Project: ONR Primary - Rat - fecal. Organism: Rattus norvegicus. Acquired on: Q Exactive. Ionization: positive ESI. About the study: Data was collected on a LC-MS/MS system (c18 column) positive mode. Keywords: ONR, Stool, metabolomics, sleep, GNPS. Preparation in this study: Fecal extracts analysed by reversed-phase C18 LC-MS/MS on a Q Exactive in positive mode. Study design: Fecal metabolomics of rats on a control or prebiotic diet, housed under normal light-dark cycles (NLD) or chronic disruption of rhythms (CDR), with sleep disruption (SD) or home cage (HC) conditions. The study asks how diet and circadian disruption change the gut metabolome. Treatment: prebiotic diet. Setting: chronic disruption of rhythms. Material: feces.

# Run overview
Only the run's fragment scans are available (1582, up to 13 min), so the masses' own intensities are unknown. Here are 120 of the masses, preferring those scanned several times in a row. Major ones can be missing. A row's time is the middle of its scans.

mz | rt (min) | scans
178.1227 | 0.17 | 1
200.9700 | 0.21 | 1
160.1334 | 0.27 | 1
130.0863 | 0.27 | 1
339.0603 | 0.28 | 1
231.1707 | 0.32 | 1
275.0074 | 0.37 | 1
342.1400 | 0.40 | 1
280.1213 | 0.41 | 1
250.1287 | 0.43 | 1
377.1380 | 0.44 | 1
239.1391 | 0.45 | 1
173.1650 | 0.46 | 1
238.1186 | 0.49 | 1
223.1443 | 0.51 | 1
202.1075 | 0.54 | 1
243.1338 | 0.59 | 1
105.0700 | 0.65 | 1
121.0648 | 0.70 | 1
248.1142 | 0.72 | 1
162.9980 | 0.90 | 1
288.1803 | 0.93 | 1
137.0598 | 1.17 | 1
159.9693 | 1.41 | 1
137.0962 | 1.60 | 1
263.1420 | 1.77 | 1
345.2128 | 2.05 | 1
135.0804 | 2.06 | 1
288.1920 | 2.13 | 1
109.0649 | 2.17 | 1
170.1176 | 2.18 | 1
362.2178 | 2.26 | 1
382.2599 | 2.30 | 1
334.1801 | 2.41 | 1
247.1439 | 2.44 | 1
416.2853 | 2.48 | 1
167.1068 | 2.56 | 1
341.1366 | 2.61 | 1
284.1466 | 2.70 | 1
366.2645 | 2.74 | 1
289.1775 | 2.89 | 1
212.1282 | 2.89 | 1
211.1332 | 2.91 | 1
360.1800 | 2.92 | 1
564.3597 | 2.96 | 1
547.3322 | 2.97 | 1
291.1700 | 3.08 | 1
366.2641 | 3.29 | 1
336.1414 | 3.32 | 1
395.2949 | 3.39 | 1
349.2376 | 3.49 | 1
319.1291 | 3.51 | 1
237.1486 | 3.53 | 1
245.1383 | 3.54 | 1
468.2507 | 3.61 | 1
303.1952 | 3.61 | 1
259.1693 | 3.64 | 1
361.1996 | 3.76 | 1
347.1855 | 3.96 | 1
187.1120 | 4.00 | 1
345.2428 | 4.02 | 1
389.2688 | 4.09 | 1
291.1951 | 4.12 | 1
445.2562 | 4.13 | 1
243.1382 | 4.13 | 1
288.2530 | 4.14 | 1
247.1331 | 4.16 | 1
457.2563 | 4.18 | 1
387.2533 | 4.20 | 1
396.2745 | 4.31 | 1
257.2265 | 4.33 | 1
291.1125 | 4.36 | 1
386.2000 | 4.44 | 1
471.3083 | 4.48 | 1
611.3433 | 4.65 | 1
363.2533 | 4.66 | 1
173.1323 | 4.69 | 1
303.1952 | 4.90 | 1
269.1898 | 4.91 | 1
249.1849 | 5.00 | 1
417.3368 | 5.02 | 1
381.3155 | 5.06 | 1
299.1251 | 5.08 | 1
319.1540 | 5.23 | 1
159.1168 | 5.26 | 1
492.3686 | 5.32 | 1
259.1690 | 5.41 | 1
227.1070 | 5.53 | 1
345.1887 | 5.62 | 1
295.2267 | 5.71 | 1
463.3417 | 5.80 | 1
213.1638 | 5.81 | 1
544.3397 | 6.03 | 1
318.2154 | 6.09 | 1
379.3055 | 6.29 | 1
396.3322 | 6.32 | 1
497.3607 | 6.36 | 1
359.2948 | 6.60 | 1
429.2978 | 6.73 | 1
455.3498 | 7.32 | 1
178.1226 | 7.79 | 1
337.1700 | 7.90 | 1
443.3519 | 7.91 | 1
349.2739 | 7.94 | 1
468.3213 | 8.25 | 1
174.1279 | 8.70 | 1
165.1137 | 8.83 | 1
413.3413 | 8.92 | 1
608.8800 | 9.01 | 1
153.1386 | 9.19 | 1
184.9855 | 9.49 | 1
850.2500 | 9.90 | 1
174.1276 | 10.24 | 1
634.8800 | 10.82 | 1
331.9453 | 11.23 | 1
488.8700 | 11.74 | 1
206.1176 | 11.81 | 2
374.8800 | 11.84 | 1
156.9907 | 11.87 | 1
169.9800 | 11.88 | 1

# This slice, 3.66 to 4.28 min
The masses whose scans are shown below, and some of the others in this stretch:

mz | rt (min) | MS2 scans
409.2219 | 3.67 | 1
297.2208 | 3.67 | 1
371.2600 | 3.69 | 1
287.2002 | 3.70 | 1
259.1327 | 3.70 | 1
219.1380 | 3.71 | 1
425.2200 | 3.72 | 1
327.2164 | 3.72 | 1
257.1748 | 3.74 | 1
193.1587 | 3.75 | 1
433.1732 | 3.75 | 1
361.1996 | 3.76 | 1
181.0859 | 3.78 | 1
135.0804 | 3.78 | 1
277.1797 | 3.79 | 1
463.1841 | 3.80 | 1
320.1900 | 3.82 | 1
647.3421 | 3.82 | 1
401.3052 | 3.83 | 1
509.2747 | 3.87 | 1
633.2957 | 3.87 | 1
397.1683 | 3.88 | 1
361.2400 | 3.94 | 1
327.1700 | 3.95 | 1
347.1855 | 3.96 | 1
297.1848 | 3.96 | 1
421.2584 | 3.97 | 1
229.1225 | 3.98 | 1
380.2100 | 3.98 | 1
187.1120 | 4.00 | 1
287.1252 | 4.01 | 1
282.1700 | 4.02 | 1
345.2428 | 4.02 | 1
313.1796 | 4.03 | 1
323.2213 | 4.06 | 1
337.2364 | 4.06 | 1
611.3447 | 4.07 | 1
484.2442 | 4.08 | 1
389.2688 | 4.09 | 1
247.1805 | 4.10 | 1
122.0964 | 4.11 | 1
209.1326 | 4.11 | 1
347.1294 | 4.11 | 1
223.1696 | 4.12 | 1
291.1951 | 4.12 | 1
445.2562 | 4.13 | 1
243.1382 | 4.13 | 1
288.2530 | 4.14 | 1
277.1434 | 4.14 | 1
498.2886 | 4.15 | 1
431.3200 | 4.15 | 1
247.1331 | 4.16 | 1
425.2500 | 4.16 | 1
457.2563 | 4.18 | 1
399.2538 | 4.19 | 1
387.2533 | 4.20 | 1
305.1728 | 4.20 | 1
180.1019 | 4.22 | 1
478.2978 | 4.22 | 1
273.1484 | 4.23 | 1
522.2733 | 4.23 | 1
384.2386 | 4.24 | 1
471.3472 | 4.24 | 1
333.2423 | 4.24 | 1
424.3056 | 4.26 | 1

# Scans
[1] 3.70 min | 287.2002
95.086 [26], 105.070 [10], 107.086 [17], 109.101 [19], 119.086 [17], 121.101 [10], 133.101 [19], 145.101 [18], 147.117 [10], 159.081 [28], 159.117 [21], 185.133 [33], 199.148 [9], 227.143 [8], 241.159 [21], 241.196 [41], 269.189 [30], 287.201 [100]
The ion is C19H27O2+. (p = 1.00).
Peaks:
  95.086 C7H11+
  105.070 C8H9+
  107.086 C8H11+
  109.101 C8H13+
  119.086 C9H11+
  121.101 C9H13+
  133.101 C10H13+
  145.101 C11H13+
  147.117 C11H15+
  159.081 C11H11O+
  159.117 C12H15+
  185.133 C14H17+
  199.148 C15H19+ (loss of C4H8O2)
  227.143 C16H19O+ (loss of C3H8O)
  241.159 C17H21O+ (loss of C2H6O)
  241.196 C18H25+ (loss of CH2O2)
  287.201 C19H27O2+ (precursor)

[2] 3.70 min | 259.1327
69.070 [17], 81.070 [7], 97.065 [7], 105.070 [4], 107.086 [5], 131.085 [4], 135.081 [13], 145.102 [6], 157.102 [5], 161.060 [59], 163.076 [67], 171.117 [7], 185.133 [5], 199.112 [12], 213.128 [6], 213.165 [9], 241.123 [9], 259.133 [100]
The ion is C16H19O3+. (p = 1.00).
Peaks:
  69.070 C5H9+
  81.070 C6H9+
  97.065 C6H9O+
  105.070 C8H9+
  107.086 C8H11+
  131.085 C10H11+
  135.081 C9H11O+
  145.102 C11H13+
  157.102 C12H13+
  161.060 C10H9O2+ (loss of C6H10O)
  163.076 C10H11O2+ (loss of C6H8O)
  171.117 C13H15+ (loss of C3H4O3)
  185.133 C14H17+ (loss of C2H2O3)
  199.112 C14H15O+ (loss of C2H4O2)
  213.128 C15H17O+ (loss of CH2O2)
  241.123 C16H17O2+ (loss of H2O)
  259.133 C16H19O3+ (precursor)

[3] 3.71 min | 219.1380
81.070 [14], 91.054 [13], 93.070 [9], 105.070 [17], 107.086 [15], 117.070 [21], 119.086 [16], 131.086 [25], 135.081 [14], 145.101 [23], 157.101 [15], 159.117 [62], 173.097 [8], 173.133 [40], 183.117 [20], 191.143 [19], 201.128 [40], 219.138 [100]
The ion is C14H19O2+. (p = 1.00).
Peaks:
  81.070 C6H9+
  91.054 C7H7+
  93.070 C7H9+
  105.070 C8H9+
  107.086 C8H11+
  117.070 C9H9+
  119.086 C9H11+
  131.086 C10H11+ (loss of C4H8O2)
  135.081 C9H11O+ (loss of C5H8O)
  145.101 C11H13+ (loss of C3H6O2)
  157.101 C12H13+ (loss of C2H6O2)
  159.117 C12H15+ (loss of C2H4O2)
  173.097 C12H13O+ (loss of C2H6O)
  173.133 C13H17+ (loss of CH2O2)
  183.117 C14H15+ (loss of 2 H2O)
  191.143 C13H19O+ (loss of CO)
  201.128 C14H17O+ (loss of H2O)
  219.138 C14H19O2+ (precursor)

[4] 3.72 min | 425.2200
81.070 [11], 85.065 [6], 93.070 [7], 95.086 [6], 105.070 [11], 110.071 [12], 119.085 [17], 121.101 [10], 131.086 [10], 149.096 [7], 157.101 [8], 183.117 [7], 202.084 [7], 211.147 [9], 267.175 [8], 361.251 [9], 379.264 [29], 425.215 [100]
Low-mass fragments fit 157.101 C12H13+, 149.096 C10H13O+, 131.086 C10H11+, 121.101 C9H13+, 119.085 C9H11+, 110.071 C5H8N3+, 105.070 C8H9+, 95.086 C7H11+, 93.070 C7H9+, 85.065 C5H9O+, 81.070 C6H9+. Possible markers: 110.071 (histidine immonium).

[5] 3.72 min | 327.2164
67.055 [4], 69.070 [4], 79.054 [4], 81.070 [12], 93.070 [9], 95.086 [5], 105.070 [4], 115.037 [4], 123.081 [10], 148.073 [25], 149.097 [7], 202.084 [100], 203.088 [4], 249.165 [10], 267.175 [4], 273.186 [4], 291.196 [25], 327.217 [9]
The ion is C18H31O5+. (p = 0.92).
Peaks:
  69.070 C5H9+
  81.070 C6H9+
  93.070 C7H9+
  95.086 C7H11+
  123.081 C8H11O+
  149.097 C10H13O+
  273.186 C18H25O2+ (loss of 3 H2O)
  291.196 C18H27O3+ (loss of 2 H2O)
  327.217 C18H31O5+ (precursor)

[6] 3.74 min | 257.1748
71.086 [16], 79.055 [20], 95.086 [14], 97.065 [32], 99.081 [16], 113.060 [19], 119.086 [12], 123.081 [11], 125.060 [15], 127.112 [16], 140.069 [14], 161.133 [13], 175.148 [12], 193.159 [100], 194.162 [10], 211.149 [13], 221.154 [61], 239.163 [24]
The ion is C14H25O4+. (p = 1.00).
Peaks:
  71.086 C5H11+
  79.055 C6H7+
  95.086 C7H11+
  97.065 C6H9O+
  99.081 C6H11O+
  113.060 C6H9O2+
  119.086 C9H11+
  123.081 C8H11O+
  125.060 C7H9O2+
  127.112 C8H15O+
  161.133 C12H17+
  175.148 C13H19+
  193.159 C13H21O+ (loss of CH2O2 + H2O)
  221.154 C14H21O2+ (loss of 2 H2O)

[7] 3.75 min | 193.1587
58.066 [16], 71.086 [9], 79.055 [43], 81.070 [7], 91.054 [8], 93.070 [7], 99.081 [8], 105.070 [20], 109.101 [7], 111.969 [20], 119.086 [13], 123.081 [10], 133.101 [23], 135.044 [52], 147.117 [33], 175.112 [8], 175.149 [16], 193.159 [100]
The ion is C13H21O+. (p = 0.99).
Peaks:
  71.086 C5H11+
  79.055 C6H7+
  81.070 C6H9+
  91.054 C7H7+
  93.070 C7H9+
  99.081 C6H11O+ (loss of C7H10)
  105.070 C8H9+ (loss of C5H12O)
  109.101 C8H13+ (loss of C5H8O)
  119.086 C9H11+ (loss of C4H10O)
  123.081 C8H11O+ (loss of C5H10)
  133.101 C10H13+ (loss of C3H8O)
  147.117 C11H15+ (loss of C2H6O)
  175.149 C13H19+ (loss of H2O)
  193.159 C13H21O+ (precursor)

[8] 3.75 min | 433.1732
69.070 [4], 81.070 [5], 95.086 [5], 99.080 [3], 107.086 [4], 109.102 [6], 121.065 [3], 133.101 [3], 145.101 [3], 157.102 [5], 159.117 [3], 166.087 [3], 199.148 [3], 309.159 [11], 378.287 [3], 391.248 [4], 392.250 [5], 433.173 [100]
Tentatively COc1cc(C=CC(=O)NCCCCNC(=O)C=Cc2ccc(O)cc2)ccc1O (C23H26N2O5, [M+Na]+). (p = 0.63). Likely class: Cinnamic acids and derivatives. Another ion of the same compound would help confirm this.
Peaks:
  69.070 C5H9+
  81.070 C6H9+
  95.086 C7H11+
  99.080 C6H11O+
  107.086 C8H11+
  109.102 C8H13+
  121.065 C8H9O+
  133.101 C10H13+
  145.101 C11H13+
  159.117 C12H15+
  166.087 C9H12NO2+
  199.148 C15H19+
  309.159 C19H21N2O2+
  433.173 C23H26N2NaO5+ (precursor)

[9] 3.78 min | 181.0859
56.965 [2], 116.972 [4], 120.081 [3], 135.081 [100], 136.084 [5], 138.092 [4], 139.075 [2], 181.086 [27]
Likely formula C10H12O3 ([M+H]+, ion C10H13O3+). (p = 0.94).
Peaks:
  135.081 C9H11O+ (loss of CH2O2)
  181.086 C10H13O3+ (precursor)

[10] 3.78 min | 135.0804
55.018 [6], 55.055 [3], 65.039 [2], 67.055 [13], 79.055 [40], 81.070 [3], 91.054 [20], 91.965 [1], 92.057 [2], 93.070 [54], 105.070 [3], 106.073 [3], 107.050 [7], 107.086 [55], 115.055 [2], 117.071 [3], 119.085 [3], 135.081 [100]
The ion is C9H11O+. (p = 1.00).
Peaks:
  55.018 C3H3O+ (loss of C6H8)
  55.055 C4H7+ (loss of C5H4O)
  67.055 C5H7+ (loss of C4H4O)
  79.055 C6H7+ (loss of C3H4O)
  81.070 C6H9+ (loss of C3H2O)
  91.054 C7H7+ (loss of C2H4O)
  93.070 C7H9+ (loss of C2H2O)
  105.070 C8H9+ (loss of CH2O)
  107.050 C7H7O+ (loss of C2H4)
  107.086 C8H11+ (loss of CO)
  117.071 C9H9+ (loss of H2O)
  135.081 C9H11O+ (precursor)

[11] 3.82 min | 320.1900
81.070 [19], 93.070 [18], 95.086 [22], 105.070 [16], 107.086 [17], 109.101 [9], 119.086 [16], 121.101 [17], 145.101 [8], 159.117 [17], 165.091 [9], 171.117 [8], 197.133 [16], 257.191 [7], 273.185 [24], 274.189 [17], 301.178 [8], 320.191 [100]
Low-mass fragments fit 171.117 C13H15+, 159.117 C12H15+, 145.101 C11H13+, 121.101 C9H13+, 119.086 C9H11+, 109.101 C8H13+, 107.086 C8H11+, 105.070 C8H9+, 95.086 C7H11+, 93.070 C7H9+, 81.070 C6H9+.

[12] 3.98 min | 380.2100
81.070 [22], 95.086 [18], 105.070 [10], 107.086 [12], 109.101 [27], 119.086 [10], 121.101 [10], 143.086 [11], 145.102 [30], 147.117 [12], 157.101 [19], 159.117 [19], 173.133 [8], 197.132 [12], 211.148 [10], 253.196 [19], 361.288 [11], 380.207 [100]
Low-mass fragments fit 173.133 C13H17+, 159.117 C12H15+, 157.101 C12H13+, 147.117 C11H15+, 145.102 C11H13+, 143.086 C11H11+, 121.101 C9H13+, 119.086 C9H11+, 109.101 C8H13+, 107.086 C8H11+, 105.070 C8H9+, 95.086 C7H11+, 81.070 C6H9+. Formula candidates: C20H31ClN3O2+ 0.14.

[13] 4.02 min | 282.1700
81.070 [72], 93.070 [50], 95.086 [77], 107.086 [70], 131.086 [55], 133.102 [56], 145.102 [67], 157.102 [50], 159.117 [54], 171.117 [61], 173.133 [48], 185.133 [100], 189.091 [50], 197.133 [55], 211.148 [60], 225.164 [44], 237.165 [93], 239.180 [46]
Likely formula C15H20O4 ([M+NH4]+, ion C15H24NO4+). (p = 0.98).
Peaks:
  81.070 C6H9+
  93.070 C7H9+
  95.086 C7H11+
  107.086 C8H11+
  131.086 C10H11+
  133.102 C10H13+
  145.102 C11H13+
  157.102 C12H13+
  159.117 C12H15+
  171.117 C13H15+
  173.133 C13H17+
  185.133 C14H17+
  189.091 C12H13O2+

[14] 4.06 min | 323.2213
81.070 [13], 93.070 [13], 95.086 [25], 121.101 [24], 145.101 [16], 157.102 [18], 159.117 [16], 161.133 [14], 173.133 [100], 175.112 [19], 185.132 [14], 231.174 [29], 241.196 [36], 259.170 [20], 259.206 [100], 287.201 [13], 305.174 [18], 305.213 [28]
The ion is C19H31O4+. (p = 0.99).
Peaks:
  81.070 C6H9+
  93.070 C7H9+
  95.086 C7H11+
  121.101 C9H13+
  145.101 C11H13+
  157.102 C12H13+
  159.117 C12H15+
  161.133 C12H17+
  173.133 C13H17+
  175.112 C12H15O+
  241.196 C18H25+
  259.170 C17H23O2+
  259.206 C18H27O+ (loss of CH2O2 + H2O)
  287.201 C19H27O2+ (loss of 2 H2O)

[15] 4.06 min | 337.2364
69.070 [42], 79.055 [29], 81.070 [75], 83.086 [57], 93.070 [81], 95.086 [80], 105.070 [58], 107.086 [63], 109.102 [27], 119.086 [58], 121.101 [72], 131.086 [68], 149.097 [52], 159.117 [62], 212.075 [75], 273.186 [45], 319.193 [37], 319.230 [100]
The ion is C20H33O4+. (p = 1.00).
Peaks:
  69.070 C5H9+
  79.055 C6H7+
  81.070 C6H9+
  83.086 C6H11+
  93.070 C7H9+
  95.086 C7H11+
  105.070 C8H9+
  107.086 C8H11+
  109.102 C8H13+
  119.086 C9H11+
  121.101 C9H13+
  131.086 C10H11+
  149.097 C10H13O+
  159.117 C12H15+
  273.186 C18H25O2+

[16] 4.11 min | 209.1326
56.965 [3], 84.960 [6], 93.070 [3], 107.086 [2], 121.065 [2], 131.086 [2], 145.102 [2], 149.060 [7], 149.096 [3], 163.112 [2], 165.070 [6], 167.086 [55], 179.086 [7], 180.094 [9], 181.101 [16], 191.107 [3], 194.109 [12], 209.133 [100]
The ion is C16H17+. (p = 0.99).
Peaks:
  93.070 C7H9+
  145.102 C11H13+ (loss of C5H4)
  165.070 C13H9+ (loss of C3H8)
  167.086 C13H11+ (loss of C3H6)
  179.086 C14H11+ (loss of C2H6)
  180.094 C14H12+•
  181.101 C14H13+ (loss of C2H4)
  194.109 C15H14+•
  209.133 C16H17+ (precursor)

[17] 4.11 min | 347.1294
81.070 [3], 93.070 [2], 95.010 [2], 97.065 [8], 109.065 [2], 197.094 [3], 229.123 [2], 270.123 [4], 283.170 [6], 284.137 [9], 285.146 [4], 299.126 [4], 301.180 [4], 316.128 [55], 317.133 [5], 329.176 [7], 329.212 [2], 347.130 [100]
Low-mass fragments fit 97.065 C6H9O+, 81.070 C6H9+.

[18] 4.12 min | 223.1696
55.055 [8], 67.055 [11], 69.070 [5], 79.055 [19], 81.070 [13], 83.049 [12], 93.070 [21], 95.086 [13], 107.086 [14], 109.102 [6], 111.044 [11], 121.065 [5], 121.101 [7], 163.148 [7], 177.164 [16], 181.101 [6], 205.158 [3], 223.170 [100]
The ion is C14H23O2+. (p = 1.00).
Peaks:
  55.055 C4H7+
  67.055 C5H7+
  69.070 C5H9+
  79.055 C6H7+
  81.070 C6H9+
  83.049 C5H7O+
  93.070 C7H9+
  95.086 C7H11+
  107.086 C8H11+
  109.102 C8H13+
  111.044 C6H7O2+
  121.065 C8H9O+
  121.101 C9H13+
  163.148 C12H19+ (loss of C2H4O2)
  177.164 C13H21+ (loss of CH2O2)
  205.158 C14H21O+ (loss of H2O)
  223.170 C14H23O2+ (precursor)

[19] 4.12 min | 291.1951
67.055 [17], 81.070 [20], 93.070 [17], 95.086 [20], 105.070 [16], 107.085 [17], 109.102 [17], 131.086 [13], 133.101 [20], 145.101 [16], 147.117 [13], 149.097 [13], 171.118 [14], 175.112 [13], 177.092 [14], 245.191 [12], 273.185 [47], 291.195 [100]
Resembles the [M+H-2H2O]+ spectrum of FA 18:2;O3 (m/z 293.2111); the precursor differs by -H2. Ion formula C18H27O3+. The link is tentative.
Peaks:
  67.055 C5H7+
  81.070 C6H9+
  93.070 C7H9+
  95.086 C7H11+
  105.070 C8H9+
  107.085 C8H11+
  109.102 C8H13+
  131.086 C10H11+
  133.101 C10H13+
  145.101 C11H13+
  147.117 C11H15+
  149.097 C10H13O+
  171.118 C13H15+
  245.191 C17H25O+ (loss of CH2O2)
  273.185 C18H25O2+ (loss of H2O)
  291.195 C18H27O3+ (precursor)

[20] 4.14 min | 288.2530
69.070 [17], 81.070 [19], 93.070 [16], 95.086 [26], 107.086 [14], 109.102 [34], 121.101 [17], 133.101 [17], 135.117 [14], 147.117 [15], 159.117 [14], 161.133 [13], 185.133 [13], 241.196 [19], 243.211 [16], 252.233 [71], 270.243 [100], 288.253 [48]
Likely formula C16H33NO3 ([M+H]+, ion C16H34NO3+). (p = 0.90).
Peaks:
  69.070 C5H9+
  81.070 C6H9+
  93.070 C7H9+
  95.086 C7H11+
  107.086 C8H11+
  109.102 C8H13+
  121.101 C9H13+
  133.101 C10H13+
  135.117 C10H15+
  147.117 C11H15+
  252.233 C16H30NO+ (loss of 2 H2O)
  270.243 C16H32NO2+ (loss of H2O)
  288.253 C16H34NO3+ (precursor)

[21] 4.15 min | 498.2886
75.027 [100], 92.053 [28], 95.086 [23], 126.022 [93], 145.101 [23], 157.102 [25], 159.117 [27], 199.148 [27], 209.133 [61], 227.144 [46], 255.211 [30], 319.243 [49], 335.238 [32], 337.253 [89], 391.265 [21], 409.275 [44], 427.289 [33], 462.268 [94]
The ion is C26H44NO6S+. (p = 1.00). Likely class: Steroids and steroid derivatives.
Peaks:
  75.027 C3H7S+
  92.053 C3H10NS+
  95.086 C7H11+
  126.022 C2H8NO3S+
  145.101 C11H13+
  157.102 C12H13+
  159.117 C12H15+
  199.148 C15H19+
  209.133 C16H17+
  227.144 C16H19O+
  255.211 C19H27+
  319.243 C24H31+
  335.238 C24H31O+
  337.253 C24H33O+
  427.289 C24H43O4S+ (loss of C2HNO2)
  462.268 C26H40NO4S+ (loss of 2 H2O)

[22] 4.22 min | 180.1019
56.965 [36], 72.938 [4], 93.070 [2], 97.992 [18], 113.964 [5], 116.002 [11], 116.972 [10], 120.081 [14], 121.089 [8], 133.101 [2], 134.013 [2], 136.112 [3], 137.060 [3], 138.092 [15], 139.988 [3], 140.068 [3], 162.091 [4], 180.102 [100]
The ion is C10H14NO2+. A better scan would help confirm this.

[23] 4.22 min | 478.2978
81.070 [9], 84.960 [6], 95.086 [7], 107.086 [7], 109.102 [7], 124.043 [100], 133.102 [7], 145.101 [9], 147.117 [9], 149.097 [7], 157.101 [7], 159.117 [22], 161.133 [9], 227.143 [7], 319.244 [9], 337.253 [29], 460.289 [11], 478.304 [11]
Tentative composition C27H44NO4S+. A better scan would help confirm this. (p = 0.80).
Peaks:
  81.070 C6H9+
  95.086 C7H11+
  107.086 C8H11+
  109.102 C8H13+
  124.043 C3H10NO2S+
  133.102 C10H13+
  145.101 C11H13+
  147.117 C11H15+
  149.097 C10H13O+
  157.101 C12H13+
  159.117 C12H15+
  161.133 C12H17+
  227.143 C16H19O+
  337.253 C24H33O+
  460.289 C27H42NO3S+ (loss of H2O)
  478.304 C27H44NO4S+ (precursor)

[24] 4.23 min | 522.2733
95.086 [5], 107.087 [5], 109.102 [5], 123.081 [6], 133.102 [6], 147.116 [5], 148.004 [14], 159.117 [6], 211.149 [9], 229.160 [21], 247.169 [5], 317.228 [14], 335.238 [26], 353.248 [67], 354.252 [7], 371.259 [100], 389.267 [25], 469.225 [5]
The ion is C24H44NO9S+.

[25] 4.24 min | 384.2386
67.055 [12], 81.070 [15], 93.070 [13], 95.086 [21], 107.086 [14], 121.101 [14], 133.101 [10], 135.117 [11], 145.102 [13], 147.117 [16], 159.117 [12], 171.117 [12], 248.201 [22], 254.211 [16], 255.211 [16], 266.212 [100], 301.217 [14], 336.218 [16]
Tentative composition C20H34NO6+. (p = 0.76).
Peaks:
  67.055 C5H7+
  81.070 C6H9+
  93.070 C7H9+
  95.086 C7H11+
  107.086 C8H11+
  121.101 C9H13+
  133.101 C10H13+
  135.117 C10H15+
  145.102 C11H13+
  147.117 C11H15+
  159.117 C12H15+
  171.117 C13H15+
  248.201 C16H26NO+
  255.211 C19H27+
  266.212 C16H28NO2+
  336.218 C19H30NO4+ (loss of CH4O2)

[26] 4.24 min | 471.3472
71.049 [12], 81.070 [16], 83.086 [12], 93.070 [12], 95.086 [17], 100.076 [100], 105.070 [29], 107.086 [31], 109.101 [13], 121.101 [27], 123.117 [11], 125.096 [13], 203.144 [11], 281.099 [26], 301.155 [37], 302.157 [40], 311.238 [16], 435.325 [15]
The ion is C30H47O4+.

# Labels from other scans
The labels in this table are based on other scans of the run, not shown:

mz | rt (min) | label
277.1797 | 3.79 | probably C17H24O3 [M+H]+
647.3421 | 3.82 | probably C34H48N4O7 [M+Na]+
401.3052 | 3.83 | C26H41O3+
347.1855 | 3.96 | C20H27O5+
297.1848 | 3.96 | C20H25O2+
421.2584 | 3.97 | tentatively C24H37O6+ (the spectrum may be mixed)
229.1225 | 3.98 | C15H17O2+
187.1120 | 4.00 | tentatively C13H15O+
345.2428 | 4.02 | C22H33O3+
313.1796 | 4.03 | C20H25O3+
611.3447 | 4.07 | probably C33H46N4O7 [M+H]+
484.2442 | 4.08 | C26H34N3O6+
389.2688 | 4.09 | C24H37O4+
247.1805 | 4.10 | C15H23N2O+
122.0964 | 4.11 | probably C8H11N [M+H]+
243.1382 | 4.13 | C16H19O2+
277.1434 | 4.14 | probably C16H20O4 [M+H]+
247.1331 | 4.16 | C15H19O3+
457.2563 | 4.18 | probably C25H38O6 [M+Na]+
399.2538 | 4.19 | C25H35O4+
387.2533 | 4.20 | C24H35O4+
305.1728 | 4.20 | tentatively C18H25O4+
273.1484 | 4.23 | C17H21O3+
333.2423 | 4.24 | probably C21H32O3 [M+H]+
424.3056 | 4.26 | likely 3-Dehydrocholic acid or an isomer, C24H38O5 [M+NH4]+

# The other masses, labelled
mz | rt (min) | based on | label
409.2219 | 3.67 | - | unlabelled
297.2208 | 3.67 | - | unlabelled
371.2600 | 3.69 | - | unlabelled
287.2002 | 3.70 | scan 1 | C19H27O2+
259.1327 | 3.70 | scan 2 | C16H19O3+
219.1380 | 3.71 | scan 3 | C14H19O2+
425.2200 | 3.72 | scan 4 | unlabelled
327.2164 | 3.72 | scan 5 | C18H31O5+
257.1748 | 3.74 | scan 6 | C14H25O4+
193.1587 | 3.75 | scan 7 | C13H21O+
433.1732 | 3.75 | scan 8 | tentatively COc1cc(C=CC(=O)NCCCCNC(=O)C=Cc2ccc(O)cc2)ccc1O, C23H26N2O5 [M+Na]+
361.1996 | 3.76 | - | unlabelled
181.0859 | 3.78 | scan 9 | probably C10H12O3 [M+H]+
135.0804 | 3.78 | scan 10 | C9H11O+
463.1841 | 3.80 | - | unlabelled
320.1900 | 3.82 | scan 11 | unlabelled
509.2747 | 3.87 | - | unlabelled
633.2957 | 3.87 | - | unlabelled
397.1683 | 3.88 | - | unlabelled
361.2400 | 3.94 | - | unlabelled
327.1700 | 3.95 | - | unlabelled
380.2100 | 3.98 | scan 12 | unlabelled
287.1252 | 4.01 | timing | probably [M+Na]+ of the molecule that gives 282.1700 (C15H20O4)
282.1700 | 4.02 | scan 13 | probably C15H20O4 [M+NH4]+
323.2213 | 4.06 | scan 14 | C19H31O4+
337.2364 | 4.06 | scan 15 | C20H33O4+
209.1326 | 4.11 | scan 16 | C16H17+
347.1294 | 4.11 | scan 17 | unlabelled
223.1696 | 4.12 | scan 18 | C14H23O2+
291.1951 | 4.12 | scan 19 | C18H27O3+
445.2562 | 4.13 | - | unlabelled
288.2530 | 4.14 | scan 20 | probably C16H33NO3 [M+H]+
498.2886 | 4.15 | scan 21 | C26H44NO6S+
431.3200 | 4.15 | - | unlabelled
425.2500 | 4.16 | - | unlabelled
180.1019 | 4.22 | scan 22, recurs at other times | probably C10H14NO2+ (perhaps background, or a peak's tail)
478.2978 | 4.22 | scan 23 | tentatively C27H44NO4S+
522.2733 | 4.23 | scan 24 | probably C24H44NO9S+
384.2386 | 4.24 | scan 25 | tentatively C20H34NO6+
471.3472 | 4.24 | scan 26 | probably C30H47O4+

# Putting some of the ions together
- At 4.02 min, 2 masses probably come from one molecule, C15H20O4: 282.1700 [M+NH4]+ and 287.1252 [M+Na]+.